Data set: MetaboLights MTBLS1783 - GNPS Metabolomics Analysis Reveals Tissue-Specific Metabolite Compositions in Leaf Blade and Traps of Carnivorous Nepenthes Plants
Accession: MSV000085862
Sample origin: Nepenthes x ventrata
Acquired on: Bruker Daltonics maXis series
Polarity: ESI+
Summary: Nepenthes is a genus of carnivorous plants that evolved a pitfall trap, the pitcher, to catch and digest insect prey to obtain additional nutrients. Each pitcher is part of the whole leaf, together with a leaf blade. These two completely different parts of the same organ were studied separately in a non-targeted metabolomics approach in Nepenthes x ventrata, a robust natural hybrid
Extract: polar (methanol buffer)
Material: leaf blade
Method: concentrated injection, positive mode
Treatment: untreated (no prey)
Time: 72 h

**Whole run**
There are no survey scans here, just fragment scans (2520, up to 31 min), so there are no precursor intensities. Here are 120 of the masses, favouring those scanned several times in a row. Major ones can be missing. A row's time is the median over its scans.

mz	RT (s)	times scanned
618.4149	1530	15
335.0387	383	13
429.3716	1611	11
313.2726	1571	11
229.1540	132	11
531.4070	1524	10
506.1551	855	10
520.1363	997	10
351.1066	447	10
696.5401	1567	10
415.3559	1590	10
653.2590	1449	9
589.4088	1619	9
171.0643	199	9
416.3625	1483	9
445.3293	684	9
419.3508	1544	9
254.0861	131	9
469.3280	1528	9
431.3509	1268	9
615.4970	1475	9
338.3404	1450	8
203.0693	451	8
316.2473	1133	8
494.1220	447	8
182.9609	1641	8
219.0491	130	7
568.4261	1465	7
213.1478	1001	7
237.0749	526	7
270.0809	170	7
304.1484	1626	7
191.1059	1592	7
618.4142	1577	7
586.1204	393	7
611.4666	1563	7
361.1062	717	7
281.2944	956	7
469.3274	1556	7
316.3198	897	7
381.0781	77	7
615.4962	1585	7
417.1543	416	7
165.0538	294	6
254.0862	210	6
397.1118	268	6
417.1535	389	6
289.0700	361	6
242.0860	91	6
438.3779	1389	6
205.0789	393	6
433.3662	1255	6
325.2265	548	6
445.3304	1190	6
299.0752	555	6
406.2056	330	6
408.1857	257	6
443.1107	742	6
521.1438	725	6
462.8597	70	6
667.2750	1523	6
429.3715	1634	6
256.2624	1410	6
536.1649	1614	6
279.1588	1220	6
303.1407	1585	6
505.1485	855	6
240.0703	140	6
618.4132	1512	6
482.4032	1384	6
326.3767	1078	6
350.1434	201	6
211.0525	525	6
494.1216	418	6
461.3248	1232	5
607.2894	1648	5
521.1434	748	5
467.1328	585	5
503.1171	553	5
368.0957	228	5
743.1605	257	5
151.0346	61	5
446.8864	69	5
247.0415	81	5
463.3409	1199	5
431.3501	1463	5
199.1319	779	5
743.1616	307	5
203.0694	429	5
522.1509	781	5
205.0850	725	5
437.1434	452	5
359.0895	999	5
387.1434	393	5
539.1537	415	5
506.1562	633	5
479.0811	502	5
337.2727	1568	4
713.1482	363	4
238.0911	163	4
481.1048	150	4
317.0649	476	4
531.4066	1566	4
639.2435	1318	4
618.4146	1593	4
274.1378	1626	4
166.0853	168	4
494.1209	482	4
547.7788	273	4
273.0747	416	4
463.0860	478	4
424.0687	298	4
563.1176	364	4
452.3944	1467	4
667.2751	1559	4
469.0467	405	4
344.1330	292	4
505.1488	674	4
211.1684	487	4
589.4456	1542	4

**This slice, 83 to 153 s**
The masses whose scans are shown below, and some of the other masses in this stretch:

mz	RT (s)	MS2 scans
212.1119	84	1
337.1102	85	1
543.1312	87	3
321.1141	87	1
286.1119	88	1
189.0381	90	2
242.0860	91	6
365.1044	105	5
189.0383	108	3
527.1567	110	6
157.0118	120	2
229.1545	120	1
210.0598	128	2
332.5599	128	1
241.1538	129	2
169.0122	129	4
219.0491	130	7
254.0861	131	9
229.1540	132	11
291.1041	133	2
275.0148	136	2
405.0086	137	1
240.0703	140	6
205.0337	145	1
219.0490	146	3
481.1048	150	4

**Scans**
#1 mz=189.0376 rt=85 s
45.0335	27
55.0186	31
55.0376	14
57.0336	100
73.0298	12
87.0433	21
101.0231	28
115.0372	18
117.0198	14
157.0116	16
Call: C7H9O6+; most likely C7H8O6 as [M+H]+. No structure assigned.
Peaks: 45.0335 C2H5O+; 55.0186 C3H3O+; 57.0336 C3H5O+; 87.0433 C4H7O2+; 101.0231 C4H5O3+; 157.0116 C6H5O5+
Possible structures for C7H8O6 [M+H]+ (probability): 5-(1-hydroxy-2-methoxyethyl)oxolane-2,3,4-trione, COCC(O)C1OC(=O)C(=O)C1=O, p=5%; COC1=C(O)C(=O)OC1C(=O)CO (in silico), p=4%; COC(=O)C1OC(=O)C(O)=C1OC (in silico), p=4%; something else, p=87%

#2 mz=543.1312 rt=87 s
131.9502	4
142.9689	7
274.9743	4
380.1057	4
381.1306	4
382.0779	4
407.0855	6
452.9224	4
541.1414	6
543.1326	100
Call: Tentative composition C21H28NaO15+. This scan alone may not settle the call.

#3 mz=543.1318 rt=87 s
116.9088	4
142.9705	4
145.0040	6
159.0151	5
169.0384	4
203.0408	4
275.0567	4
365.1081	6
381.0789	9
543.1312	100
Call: Tentative composition C21H28NaO15+. This scan alone may not settle the call.

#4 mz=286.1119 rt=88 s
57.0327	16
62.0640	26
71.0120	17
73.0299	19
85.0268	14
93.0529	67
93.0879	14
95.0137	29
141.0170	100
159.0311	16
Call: Tentative composition C9H20NO9+. This scan alone may not settle the call.

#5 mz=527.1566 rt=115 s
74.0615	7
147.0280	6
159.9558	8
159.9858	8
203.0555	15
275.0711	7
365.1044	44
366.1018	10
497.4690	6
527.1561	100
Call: C18H32NaO16+; most likely C18H32O16 as [M+Na]+. No structure assigned. Class: Organooxygen compounds.
Peaks: 147.0280 C5H7O5+; 203.0555 C8H11O6+; 365.1044 C12H22NaO11+; 527.1561 precursor

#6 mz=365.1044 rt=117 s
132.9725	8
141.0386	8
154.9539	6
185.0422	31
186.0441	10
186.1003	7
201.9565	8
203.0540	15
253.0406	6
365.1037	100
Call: C12H22NaO11+; most likely C12H22O11 as [M+Na]+. No structure assigned.

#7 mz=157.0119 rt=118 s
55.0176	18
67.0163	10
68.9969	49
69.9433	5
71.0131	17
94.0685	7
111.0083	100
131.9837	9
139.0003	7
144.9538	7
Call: C6H5O5+; most likely C6H4O5 as [M+H]+. No structure assigned.
Peaks: 55.0176 C3H3O+; 68.9969 C3HO2+; 71.0131 C3H3O2+; 111.0083 C5H3O3+
Possible structures for C6H8O7 [M+H-2H2O]+ (probability): Citric acid, O=C(O)CC(O)(CC(=O)O)C(=O)O, p=14%; something else, p=86%

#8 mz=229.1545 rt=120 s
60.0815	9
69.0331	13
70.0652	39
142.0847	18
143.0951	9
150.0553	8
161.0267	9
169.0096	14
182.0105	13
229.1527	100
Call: Tentative composition C11H21N2O3+. Class: Carboxylic acids and derivatives. This scan alone may not settle the call.
Peaks: 60.0815 C3H10N+; 69.0331 C4H5O+; 70.0652 C4H8N+; 142.0847 C7H12NO2+; 229.1527 precursor

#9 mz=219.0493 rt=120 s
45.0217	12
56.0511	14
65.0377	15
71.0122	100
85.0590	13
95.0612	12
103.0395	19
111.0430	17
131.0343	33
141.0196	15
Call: Tentative composition C8H11O7+.
Peaks: 65.0377 C5H5+; 71.0122 C3H3O2+; 103.0395 C4H7O3+; 111.0430 C6H7O2+; 131.0343 C5H7O4+
Possible structures for C8H10O7 [M+H]+ (probability): CC1OC(=O)OC2COC(=O)OC2C1O, p=14%; diacetyl 2-hydroxybutanedioate, CC(=O)OC(=O)CC(O)C(=O)OC(C)=O, p=4%; something else, p=82%

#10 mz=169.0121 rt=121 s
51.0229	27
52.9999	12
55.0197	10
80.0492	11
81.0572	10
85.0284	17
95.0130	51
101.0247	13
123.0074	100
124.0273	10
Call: C7H5O5+; most likely C7H4O5 as [M+H]+. No structure assigned.
Peaks: 51.0229 C4H3+; 85.0284 C4H5O2+; 95.0130 C5H3O2+

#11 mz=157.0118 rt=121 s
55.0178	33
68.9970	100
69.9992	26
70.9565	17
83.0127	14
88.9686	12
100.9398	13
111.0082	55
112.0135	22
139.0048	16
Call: C6H5O5+; most likely C6H4O5 as [M+H]+. No structure assigned. This scan alone may not settle the call.
Peaks: 55.0178 C3H3O+; 68.9970 C3HO2+; 83.0127 C4H3O2+; 111.0082 C5H3O3+
Possible structures for C6H8O7 [M+H-2H2O]+ (probability): Citric acid, O=C(O)CC(O)(CC(=O)O)C(=O)O, p=19%; something else, p=81%

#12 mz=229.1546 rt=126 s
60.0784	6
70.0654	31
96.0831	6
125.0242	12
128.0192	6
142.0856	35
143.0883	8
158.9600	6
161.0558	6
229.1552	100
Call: Composition C11H21N2O3+; not identified further. Class: Carboxylic acids and derivatives. This scan alone may not settle the call.
Peaks: 70.0654 C4H8N+; 125.0242 C6H5O3+; 142.0856 C7H12NO2+; 229.1552 precursor

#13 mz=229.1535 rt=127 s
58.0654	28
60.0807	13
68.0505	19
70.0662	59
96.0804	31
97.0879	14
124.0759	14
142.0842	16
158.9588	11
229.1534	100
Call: Composition C11H21N2O3+; not identified further. Class: Carboxylic acids and derivatives. This scan alone may not settle the call.
Peaks: 58.0654 C3H8N+; 60.0807 C3H10N+; 68.0505 C4H6N+; 70.0662 C4H8N+; 96.0804 C6H10N+; 124.0759 C7H10NO+; 229.1534 precursor

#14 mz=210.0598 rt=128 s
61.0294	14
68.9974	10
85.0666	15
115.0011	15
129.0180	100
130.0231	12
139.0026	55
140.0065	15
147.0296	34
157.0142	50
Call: Likely Citric acid, O=C(O)CC(O)(CC(=O)O)C(=O)O (C6H8O7, [M+NH4]+). Class: Carboxylic acids and derivatives. This scan alone may not settle the call.
Peaks: 61.0294 C2H5O2+; 68.9974 C3HO2+; 115.0011 C4H3O4+; 129.0180 C5H5O4+; 147.0296 C5H7O5+
Possible structures for C6H8O7 [M+NH4]+ (probability): Citric acid, O=C(O)CC(O)(CC(=O)O)C(=O)O, p=86%; something else, p=14%

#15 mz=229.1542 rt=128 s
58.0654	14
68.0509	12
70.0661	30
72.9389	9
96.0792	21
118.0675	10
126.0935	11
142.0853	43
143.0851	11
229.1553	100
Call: Tentative composition C11H21N2O3+.

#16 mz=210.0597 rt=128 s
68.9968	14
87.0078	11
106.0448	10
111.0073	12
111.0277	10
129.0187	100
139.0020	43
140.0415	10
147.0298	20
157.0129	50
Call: Likely Citric acid, O=C(O)CC(O)(CC(=O)O)C(=O)O (C6H8O7, [M+NH4]+). Class: Carboxylic acids and derivatives.
Peaks: 68.9968 C3HO2+; 87.0078 C3H3O3+; 111.0073 C5H3O3+; 111.0277 C2H7O5+; 129.0187 C5H5O4+; 157.0129 C6H5O5+
Possible structures for C6H8O7 [M+NH4]+ (probability): Citric acid, O=C(O)CC(O)(CC(=O)O)C(=O)O, p=81%; something else, p=19%

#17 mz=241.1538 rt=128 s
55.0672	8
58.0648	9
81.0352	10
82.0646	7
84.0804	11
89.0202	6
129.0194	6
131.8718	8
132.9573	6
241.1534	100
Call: Tentative composition C12H21N2O3+.

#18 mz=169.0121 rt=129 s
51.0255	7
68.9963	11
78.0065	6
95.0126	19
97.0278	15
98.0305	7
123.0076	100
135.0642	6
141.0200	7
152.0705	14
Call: C7H5O5+; most likely C7H4O5 as [M+H]+. No structure assigned. This scan alone may not settle the call.
Peaks: 68.9963 C3HO2+; 95.0126 C5H3O2+; 97.0278 C5H5O2+
Possible structures for C7H4O5 [M+H]+ (probability): 3-(2,5-dioxofuran-3-yl)prop-2-enoic acid, O=C(O)C=CC1=CC(=O)OC1=O, p=12%; 6-hydroxy-3,4-dioxocyclohexa-1,5-diene-1-carboxylic acid, O=C(O)C1=CC(=O)C(=O)C=C1O, p=6%; O=Cc1cc(C(=O)O)oc(=O)c1 (in silico), p=5%; 6-formyl-4-oxopyran-2-carboxylic acid, O=Cc1cc(=O)cc(C(=O)O)o1, p=4%; something else, p=73%

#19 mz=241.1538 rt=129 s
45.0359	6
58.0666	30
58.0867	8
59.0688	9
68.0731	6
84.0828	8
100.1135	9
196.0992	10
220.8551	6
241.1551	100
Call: Tentative composition C12H21N2O3+. This scan alone may not settle the call.

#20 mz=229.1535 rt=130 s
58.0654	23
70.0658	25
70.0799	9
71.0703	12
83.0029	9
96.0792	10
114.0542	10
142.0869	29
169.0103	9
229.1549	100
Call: C11H21N2O3+; most likely C11H20N2O3 as [M+H]+. No structure assigned.

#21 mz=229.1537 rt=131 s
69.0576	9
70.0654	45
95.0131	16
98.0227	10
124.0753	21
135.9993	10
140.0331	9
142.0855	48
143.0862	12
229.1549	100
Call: Tentative composition C11H21N2O3+.
Peaks: 70.0654 C4H8N+; 95.0131 C5H3O2+; 98.0227 C4H4NO2+; 124.0753 C7H10NO+; 142.0855 C7H12NO2+; 229.1549 precursor

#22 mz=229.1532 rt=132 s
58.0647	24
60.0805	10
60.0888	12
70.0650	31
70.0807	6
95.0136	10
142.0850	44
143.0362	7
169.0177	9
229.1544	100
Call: Tentative composition C11H21N2O3+.
Peaks: 58.0647 C3H8N+; 60.0805 C3H10N+; 70.0650 C4H8N+; 95.0136 C5H3O2+; 142.0850 C7H12NO2+; 229.1544 precursor

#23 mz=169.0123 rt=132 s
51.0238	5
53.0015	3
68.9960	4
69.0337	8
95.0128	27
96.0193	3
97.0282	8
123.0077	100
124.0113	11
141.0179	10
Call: Composition C7H5O5+; not identified further.
Peaks: 51.0238 C4H3+; 69.0337 C4H5O+; 95.0128 C5H3O2+; 97.0282 C5H5O2+; 141.0179 C6H5O4+

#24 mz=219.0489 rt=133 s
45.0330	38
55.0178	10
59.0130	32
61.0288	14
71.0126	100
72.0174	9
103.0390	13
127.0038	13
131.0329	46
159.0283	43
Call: C8H11O7+; most likely C8H10O7 as [M+H]+. No structure assigned.
Peaks: 45.0330 C2H5O+; 55.0178 C3H3O+; 59.0130 C2H3O2+; 61.0288 C2H5O2+; 71.0126 C3H3O2+; 103.0390 C4H7O3+; 131.0329 C5H7O4+; 159.0283 C6H7O5+
Possible structures for C8H10O7 [M+H]+ (probability): dimethyl (2S,3S)-3-hydroxy-5-oxooxolane-2,3-dicarboxylate, COC(=O)C1OC(=O)CC1(O)C(=O)OC (in silico), p=7%; COC(=O)C(O)C1OC(=O)C(OC)=C1O (in silico), p=3%; something else, p=90%

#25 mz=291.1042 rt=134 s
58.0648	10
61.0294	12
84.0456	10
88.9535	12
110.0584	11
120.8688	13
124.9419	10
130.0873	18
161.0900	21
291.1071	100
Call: Low-mass fragments fit 61.0294 C2H5O2+, 58.0648 C3H8N+.

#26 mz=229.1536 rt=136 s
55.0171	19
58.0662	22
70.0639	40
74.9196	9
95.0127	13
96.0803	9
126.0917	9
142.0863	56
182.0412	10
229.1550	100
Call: C11H21N2O3+; most likely C11H20N2O3 as [M+H]+. No structure assigned.
Peaks: 55.0171 C3H3O+; 58.0662 C3H8N+; 70.0639 C4H8N+; 95.0127 C5H3O2+; 96.0803 C6H10N+; 126.0917 C7H12NO+; 142.0863 C7H12NO2+; 229.1550 precursor

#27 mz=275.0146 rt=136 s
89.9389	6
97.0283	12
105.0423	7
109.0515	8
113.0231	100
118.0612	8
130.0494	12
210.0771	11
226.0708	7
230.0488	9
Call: C8H12KO8+; most likely C8H12O8 as [M+K]+. No structure assigned. Another ion of the same compound would help confirm this.
Peaks: 97.0283 C5H5O2+; 113.0231 C5H5O3+

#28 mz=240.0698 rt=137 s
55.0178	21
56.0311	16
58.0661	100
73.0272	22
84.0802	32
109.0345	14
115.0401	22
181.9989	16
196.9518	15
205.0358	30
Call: Low-mass fragments fit 84.0802 C5H10N+, 73.0272 C3H5O2+, 58.0661 C3H8N+, 55.0178 C3H3O+. Possible markers: 84.0802 (lysine or pipecolate immonium).

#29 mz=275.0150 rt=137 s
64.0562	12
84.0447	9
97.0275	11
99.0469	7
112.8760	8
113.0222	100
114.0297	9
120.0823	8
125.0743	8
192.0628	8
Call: Unknown.

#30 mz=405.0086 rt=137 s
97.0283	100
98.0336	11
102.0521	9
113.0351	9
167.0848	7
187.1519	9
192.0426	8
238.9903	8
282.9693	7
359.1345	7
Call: Uridine 5'-diphosphate, O=c1ccn(C2OC(COP(=O)(O)OP(=O)(O)O)C(O)C2O)c(=O)[nH]1; C9H14N2O12P2, [M+H]+. No standard was run. Class: Pyrimidine nucleotides.
Peaks: 97.0283 C5H5O2+; 192.0426 C6H11NO4P+
Possible structures for C9H14N2O12P2 [M+H]+ (probability): Uridine 5'-diphosphate, O=c1ccn(C2OC(COP(=O)(O)OP(=O)(O)O)C(O)C2O)c(=O)[nH]1, p=93%; something else, p=7%

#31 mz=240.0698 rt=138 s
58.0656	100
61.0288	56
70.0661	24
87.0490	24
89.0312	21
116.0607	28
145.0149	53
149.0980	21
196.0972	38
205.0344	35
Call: Low-mass fragments fit 70.0661 C4H8N+, 61.0288 C2H5O2+, 58.0656 C3H8N+. Possible markers: 70.0661 (proline immonium).

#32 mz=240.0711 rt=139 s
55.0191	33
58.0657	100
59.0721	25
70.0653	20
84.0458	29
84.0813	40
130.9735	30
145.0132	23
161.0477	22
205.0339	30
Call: Precursor loses H2O + NH3 to 205.0339. Low-mass fragments fit 84.0813 C5H10N+, 58.0657 C3H8N+. Possible markers: 84.0813 (lysine or pipecolate immonium).

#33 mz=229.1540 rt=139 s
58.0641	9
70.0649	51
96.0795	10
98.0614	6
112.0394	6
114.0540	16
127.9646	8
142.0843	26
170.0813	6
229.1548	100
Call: Tentative composition C11H21N2O3+.
Peaks: 58.0641 C3H8N+; 70.0649 C4H8N+; 96.0795 C6H10N+; 112.0394 C5H6NO2+; 114.0540 C5H8NO2+; 170.0813 C8H12NO3+; 229.1548 precursor

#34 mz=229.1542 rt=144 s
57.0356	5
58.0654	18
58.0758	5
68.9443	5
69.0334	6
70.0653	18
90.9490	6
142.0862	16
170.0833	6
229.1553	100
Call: Tentative composition C11H21N2O3+.

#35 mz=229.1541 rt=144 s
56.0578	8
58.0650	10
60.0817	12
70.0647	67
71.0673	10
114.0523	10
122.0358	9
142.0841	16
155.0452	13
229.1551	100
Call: C11H21N2O3+; most likely C11H20N2O3 as [M+H]+. No structure assigned.
Peaks: 58.0650 C3H8N+; 60.0817 C3H10N+; 70.0647 C4H8N+; 122.0358 C7H6O2+•; 229.1551 precursor

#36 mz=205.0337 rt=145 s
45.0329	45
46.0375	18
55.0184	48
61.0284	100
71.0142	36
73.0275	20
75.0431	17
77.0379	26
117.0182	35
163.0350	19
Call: Tentative composition C7H9O7+.
Peaks: 45.0329 C2H5O+; 55.0184 C3H3O+; 61.0284 C2H5O2+; 73.0275 C3H5O2+; 75.0431 C3H7O2+; 117.0182 C4H5O4+
Possible structures for C7H8O7 [M+H]+ (probability): CC1=C(OOC(=O)O)C(=O)C(O)CO1, p=20%; 3-hydroxy-3-methoxycarbonyl-5-oxooxolane-2-carboxylic acid, COC(=O)C1(O)CC(=O)OC1C(=O)O, p=4%; something else, p=76%

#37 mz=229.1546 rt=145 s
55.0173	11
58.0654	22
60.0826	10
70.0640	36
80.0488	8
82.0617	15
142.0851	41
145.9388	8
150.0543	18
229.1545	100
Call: Composition C11H21N2O3+; not identified further. This scan alone may not settle the call.
Peaks: 55.0173 C3H3O+; 58.0654 C3H8N+; 70.0640 C4H8N+; 80.0488 C5H6N+; 142.0851 C7H12NO2+; 229.1545 precursor

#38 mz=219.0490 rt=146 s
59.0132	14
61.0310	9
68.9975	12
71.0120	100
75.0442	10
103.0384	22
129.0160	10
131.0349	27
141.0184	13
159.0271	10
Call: Tentative composition C8H11O7+.
Peaks: 59.0132 C2H3O2+; 68.9975 C3HO2+; 71.0120 C3H3O2+; 75.0442 C3H7O2+; 103.0384 C4H7O3+; 141.0184 C6H5O4+; 159.0271 C6H7O5+
Possible structures for C8H10O7 [M+H]+ (probability): 3-acetyloxycarbonylpentanedioic acid, CC(=O)OC(=O)C(CC(=O)O)CC(=O)O, p=10%; CC(=O)OCC1OC2OC(=O)C1(O)C2O (in silico), p=3%; something else, p=87%

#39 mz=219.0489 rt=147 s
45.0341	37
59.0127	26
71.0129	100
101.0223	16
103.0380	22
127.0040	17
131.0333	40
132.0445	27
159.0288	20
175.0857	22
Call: Precursor loses C2H4O2 to 159.0288. Formula candidates: C8H11O7+, score 0.68. Top candidate: [M+H]+ of C8H10O7. Assuming C8H11O7+: fragment formulas: 159.0288 C6H7O5+, 131.0333 C5H7O4+, 103.0380 C4H7O3+, 101.0223 C4H5O3+, 71.0129 C3H3O2+, 59.0127 C2H3O2+, 45.0341 C2H5O+.

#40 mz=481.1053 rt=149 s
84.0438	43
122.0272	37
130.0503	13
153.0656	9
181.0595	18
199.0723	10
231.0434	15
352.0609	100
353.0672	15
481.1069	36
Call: Low-mass fragments fit 84.0438 C4H6NO+. Possible markers: 84.0438 (glutamate or glutamine fragment).

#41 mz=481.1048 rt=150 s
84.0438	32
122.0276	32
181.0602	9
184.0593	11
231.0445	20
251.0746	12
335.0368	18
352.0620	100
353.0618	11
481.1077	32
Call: Precursor loses C5H7NO3 to 352.0620. Low-mass fragments fit 84.0438 C4H6NO+. Possible markers: 84.0438 (glutamate or glutamine fragment).

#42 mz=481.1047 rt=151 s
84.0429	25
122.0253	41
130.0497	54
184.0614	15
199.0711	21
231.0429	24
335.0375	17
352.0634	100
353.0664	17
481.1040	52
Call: Precursor loses C5H7NO3 to 352.0634. Low-mass fragments fit 130.0497 C5H8NO3+.

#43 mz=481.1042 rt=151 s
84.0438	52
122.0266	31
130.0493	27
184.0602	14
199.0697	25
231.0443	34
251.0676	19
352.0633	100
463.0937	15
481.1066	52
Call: Precursor loses H2O to 463.0937, C5H7NO3 to 352.0633. Low-mass fragments fit 130.0493 C5H8NO3+, 84.0438 C4H6NO+. Possible markers: 84.0438 (glutamate or glutamine fragment). Formula candidates: C24H21N2O7S+, score 0.46.

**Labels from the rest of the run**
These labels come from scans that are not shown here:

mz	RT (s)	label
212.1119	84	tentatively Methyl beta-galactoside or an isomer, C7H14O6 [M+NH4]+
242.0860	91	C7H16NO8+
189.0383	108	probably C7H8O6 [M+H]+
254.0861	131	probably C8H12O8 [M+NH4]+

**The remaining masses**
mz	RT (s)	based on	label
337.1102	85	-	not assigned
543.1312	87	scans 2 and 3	tentatively C21H28NaO15+
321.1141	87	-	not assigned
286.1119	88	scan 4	tentatively C9H20NO9+
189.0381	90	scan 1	probably C7H8O6 [M+H]+
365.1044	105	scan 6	probably C12H22O11 [M+Na]+
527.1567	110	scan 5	probably C18H32O16 [M+Na]+
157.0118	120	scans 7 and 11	probably C6H4O5 [M+H]+
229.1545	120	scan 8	tentatively C11H21N2O3+
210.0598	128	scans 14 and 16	likely Citric acid, C6H8O7 [M+NH4]+
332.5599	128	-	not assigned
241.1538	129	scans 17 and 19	tentatively C12H21N2O3+
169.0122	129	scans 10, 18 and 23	probably C7H4O5 [M+H]+
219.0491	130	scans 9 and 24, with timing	probably [M+H-H2O]+ of the molecule that gives 254.0861 (C8H12O8)
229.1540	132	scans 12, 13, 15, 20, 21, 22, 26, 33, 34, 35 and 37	probably C11H20N2O3 [M+H]+
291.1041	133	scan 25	not assigned
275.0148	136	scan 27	probably C8H12O8 [M+K]+
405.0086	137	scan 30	Uridine 5'-diphosphate, C9H14N2O12P2 [M+H]+
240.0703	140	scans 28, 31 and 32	not assigned
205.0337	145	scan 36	tentatively C7H9O7+
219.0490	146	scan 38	tentatively C8H11O7+
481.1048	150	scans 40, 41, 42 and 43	not assigned

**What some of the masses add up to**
- At 131 s, 2 masses probably come from one molecule, C8H12O8: 254.0861 [M+NH4]+ and 219.0491 [M+H-H2O]+.